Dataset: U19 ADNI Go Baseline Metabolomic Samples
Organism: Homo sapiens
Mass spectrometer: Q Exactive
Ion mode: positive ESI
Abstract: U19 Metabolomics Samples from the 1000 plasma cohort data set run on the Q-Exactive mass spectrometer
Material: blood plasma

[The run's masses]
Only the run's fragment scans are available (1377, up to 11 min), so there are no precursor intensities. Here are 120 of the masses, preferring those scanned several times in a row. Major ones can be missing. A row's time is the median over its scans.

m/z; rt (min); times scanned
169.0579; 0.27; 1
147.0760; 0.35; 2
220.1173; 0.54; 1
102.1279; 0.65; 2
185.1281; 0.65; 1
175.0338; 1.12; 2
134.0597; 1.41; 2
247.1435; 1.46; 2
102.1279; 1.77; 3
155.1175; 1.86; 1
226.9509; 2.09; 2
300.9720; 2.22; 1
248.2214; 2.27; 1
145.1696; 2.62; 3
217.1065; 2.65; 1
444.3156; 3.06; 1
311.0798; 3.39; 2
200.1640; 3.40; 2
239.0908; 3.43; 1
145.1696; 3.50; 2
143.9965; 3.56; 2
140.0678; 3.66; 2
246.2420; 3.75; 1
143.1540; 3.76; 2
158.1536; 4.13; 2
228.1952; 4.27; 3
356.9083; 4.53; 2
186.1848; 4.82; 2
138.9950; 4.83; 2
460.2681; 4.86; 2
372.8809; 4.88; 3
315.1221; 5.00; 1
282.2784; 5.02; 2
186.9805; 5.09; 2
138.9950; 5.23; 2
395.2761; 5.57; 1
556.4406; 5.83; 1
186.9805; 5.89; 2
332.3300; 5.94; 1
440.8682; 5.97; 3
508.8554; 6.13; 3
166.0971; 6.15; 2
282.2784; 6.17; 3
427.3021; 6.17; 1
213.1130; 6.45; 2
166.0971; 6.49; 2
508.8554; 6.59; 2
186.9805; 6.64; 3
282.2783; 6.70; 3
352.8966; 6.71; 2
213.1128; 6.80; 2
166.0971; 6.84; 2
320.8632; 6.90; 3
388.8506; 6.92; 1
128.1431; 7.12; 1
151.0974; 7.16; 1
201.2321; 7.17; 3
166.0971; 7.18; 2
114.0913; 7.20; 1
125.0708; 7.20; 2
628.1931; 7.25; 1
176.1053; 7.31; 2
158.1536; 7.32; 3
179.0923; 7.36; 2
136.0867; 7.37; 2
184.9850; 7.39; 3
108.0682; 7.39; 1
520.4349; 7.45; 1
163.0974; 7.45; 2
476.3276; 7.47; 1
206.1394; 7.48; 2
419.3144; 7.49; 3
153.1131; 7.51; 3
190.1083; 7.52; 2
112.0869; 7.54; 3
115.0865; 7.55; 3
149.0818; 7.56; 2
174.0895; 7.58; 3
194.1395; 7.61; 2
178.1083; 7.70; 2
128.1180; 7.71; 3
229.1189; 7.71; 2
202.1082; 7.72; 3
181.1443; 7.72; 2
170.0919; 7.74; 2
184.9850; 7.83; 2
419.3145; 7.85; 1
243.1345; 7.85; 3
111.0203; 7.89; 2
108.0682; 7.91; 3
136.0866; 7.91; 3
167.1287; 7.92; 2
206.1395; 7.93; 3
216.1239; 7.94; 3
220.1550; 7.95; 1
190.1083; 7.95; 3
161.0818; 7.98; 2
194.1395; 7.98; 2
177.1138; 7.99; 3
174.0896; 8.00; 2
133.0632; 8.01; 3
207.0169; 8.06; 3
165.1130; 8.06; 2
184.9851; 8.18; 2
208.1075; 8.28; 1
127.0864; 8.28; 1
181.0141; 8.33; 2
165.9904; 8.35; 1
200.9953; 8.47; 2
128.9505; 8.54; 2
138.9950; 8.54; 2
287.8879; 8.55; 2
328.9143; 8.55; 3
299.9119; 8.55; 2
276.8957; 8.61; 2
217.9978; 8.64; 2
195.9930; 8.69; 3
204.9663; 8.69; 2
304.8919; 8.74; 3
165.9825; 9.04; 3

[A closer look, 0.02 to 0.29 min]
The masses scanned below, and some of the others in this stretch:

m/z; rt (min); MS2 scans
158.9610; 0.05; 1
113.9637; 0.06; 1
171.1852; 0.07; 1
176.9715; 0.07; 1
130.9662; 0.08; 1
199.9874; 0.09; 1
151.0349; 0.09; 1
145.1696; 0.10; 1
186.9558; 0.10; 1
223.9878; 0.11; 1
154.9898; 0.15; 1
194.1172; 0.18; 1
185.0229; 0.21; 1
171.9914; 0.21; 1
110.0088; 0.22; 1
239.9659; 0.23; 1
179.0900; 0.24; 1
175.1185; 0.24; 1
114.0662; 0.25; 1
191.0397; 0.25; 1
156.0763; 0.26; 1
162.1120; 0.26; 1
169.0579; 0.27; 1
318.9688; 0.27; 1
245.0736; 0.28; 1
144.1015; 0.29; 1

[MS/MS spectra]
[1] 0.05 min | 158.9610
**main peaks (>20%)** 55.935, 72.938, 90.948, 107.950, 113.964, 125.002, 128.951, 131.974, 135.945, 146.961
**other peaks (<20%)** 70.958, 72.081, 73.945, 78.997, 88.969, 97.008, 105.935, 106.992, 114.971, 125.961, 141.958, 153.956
Likely inorganic or metal-containing ion. Confidence 0.80.

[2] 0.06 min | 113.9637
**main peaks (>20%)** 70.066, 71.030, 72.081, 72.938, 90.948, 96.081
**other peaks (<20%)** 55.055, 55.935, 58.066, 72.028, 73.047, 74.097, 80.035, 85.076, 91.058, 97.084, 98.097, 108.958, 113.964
Probably not a sample metabolite as such: iron adduct ion, FeC2H4NO+. A better scan would help confirm this. Confidence 0.95.

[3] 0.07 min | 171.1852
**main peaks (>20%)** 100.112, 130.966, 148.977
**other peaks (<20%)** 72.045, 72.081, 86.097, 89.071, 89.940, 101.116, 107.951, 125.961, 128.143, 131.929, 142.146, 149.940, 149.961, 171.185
The ion is C10H23N2+. A better scan would help confirm this. Much of the strong signal is not assigned to this ion.

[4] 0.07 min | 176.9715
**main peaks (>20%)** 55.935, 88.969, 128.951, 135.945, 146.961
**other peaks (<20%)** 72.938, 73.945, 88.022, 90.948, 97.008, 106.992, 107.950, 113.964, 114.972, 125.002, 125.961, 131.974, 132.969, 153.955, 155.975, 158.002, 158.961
Likely inorganic or metal-containing ion. Confidence 0.80.

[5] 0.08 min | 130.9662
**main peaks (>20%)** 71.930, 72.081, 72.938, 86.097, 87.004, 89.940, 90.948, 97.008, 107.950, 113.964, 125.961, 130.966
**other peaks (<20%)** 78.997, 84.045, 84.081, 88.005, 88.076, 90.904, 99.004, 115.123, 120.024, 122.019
Probably not a sample metabolite as such: iron adduct ion, FeC2H5NO2+. Confidence 0.97.

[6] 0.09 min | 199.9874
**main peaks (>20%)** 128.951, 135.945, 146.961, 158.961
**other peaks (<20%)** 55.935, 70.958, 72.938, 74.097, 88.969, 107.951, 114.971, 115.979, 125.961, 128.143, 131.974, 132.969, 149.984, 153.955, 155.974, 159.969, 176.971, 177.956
Likely inorganic or metal-containing ion. Confidence 0.80.

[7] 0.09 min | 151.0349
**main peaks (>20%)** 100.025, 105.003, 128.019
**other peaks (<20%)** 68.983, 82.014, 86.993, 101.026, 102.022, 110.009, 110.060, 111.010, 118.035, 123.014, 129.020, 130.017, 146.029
Probably not a sample metabolite as such: magnesium adduct ion, MgC5H7N2O2+. Confidence 0.79.

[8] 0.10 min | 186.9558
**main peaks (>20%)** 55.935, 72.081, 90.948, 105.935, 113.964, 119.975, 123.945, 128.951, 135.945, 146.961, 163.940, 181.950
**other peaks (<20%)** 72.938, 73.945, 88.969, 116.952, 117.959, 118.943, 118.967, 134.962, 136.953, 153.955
Likely inorganic or metal-containing ion. Confidence 0.80.

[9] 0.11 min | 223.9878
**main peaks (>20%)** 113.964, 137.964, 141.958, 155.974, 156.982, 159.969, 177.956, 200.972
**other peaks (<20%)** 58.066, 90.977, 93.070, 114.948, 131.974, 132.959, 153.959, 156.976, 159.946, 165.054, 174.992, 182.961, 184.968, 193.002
Likely inorganic or metal-containing ion. Confidence 0.80.

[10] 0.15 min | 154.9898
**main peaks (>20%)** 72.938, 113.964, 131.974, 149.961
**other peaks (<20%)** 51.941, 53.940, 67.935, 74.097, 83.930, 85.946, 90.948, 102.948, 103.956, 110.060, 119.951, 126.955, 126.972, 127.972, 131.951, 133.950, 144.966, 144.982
Likely inorganic or metal-containing ion. Confidence 0.80.

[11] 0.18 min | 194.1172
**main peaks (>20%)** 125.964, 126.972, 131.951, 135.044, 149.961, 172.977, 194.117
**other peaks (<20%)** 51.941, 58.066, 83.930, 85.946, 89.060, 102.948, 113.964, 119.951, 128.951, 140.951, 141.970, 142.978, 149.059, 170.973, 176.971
The ion is C11H16NO2+. A better scan would help confirm this. Much of the strong signal is not assigned to this ion.

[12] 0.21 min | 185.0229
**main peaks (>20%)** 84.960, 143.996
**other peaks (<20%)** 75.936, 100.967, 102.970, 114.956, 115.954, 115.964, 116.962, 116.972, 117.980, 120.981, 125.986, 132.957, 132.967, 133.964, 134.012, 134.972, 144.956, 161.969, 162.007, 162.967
Probably not a sample metabolite as such: calcium adduct ion, CaC5H9N2O3+. Confidence 0.93.

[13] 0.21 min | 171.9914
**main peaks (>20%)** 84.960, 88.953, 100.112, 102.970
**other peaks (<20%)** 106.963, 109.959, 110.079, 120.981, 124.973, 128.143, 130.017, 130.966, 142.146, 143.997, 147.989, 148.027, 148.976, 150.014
No annotation.

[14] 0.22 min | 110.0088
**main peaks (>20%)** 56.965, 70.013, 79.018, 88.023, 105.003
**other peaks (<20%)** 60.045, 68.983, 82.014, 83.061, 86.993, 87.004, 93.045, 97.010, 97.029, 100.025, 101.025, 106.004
Probably not a sample metabolite as such: magnesium adduct ion, MgC3H4NO2+. A better scan would help confirm this. Confidence 0.69.

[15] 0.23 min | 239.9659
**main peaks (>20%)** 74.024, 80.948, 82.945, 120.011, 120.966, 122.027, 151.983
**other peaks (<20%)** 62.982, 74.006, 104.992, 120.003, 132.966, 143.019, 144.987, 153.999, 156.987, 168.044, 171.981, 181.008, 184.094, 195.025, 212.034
Likely inorganic or metal-containing ion. A better scan would help confirm this. Confidence 0.78.

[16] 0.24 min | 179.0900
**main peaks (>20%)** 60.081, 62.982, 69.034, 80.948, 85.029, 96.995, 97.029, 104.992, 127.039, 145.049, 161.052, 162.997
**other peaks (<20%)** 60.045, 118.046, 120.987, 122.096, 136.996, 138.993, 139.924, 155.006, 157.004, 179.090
Unknown.

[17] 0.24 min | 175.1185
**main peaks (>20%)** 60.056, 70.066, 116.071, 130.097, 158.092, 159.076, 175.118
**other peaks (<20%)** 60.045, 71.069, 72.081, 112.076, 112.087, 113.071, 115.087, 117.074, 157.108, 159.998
Tentatively Arginine, NC(N)=NCCCC(N)C(=O)O (C6H14N4O2, [M+H]+). Confidence 0.68. Class: Carboxylic acids and derivatives.
Peaks: 175.118: C6H15N4O2+ precursor; 158.092: C6H12N3O2+ loss of NH3; 157.108: C6H13N4O+ loss of H2O; 130.097: C5H12N3O+ loss of CH3NO; 116.071: C5H10NO2+ loss of CH5N3; 115.087: C5H11N2O+ loss of CH4N2O; 113.071: C5H9N2O+ loss of CH6N2O; 112.087: C5H10N3+ loss of CH5NO2; 72.081: C4H10N+ loss of C2H5N3O2; 70.066: C4H8N+ loss of C2H7N3O2; 60.045: C2H6NO+ loss of C4H9N3O
Possible structures for C6H14N4O2 [M+H]+ (probability): 68% Arginine, NC(N)=NCCCC(N)C(=O)O; 32% other

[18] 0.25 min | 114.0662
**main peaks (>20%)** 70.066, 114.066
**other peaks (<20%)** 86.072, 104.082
The ion is C4H8N3O+.

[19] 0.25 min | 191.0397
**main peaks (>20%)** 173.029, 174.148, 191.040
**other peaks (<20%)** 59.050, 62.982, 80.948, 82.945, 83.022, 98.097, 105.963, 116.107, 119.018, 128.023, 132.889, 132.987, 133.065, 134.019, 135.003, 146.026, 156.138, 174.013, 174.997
Precursor loses NH3 to 174.013, H2O to 173.029.

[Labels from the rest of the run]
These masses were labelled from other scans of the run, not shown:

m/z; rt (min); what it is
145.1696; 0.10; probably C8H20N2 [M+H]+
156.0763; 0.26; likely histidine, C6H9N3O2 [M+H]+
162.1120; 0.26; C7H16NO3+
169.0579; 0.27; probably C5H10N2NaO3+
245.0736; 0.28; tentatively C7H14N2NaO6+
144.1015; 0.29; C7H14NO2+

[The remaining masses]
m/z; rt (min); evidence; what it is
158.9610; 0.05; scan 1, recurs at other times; probably an inorganic or metal-containing ion (perhaps background, or a peak's tail)
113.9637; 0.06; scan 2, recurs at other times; probably an iron adduct ion (perhaps background, or a peak's tail)
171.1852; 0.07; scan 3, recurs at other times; probably C10H23N2+ (the spectrum may be mixed) (perhaps background, or a peak's tail)
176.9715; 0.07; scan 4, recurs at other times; probably an inorganic or metal-containing ion (perhaps background, or a peak's tail)
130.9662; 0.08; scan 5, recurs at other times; probably an iron adduct ion (perhaps background, or a peak's tail)
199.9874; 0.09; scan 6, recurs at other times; probably an inorganic or metal-containing ion (perhaps background, or a peak's tail)
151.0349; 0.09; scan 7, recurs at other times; probably a magnesium adduct ion (perhaps background, or a peak's tail)
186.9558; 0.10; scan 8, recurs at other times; probably an inorganic or metal-containing ion (perhaps background, or a peak's tail)
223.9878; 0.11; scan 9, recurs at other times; probably an inorganic or metal-containing ion (perhaps background, or a peak's tail)
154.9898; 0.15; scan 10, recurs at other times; probably an inorganic or metal-containing ion (perhaps background, or a peak's tail)
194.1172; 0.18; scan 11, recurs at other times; probably C11H16NO2+ (the spectrum may be mixed) (perhaps background, or a peak's tail)
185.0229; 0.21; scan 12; probably a calcium adduct ion
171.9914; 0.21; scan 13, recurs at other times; unknown (perhaps background, or a peak's tail)
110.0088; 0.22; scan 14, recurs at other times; probably a magnesium adduct ion (perhaps background, or a peak's tail)
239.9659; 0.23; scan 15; probably an inorganic or metal-containing ion
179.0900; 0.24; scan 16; unknown
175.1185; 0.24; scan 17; tentatively Arginine, C6H14N4O2 [M+H]+
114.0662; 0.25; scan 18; probably C4H8N3O+
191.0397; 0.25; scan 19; unknown
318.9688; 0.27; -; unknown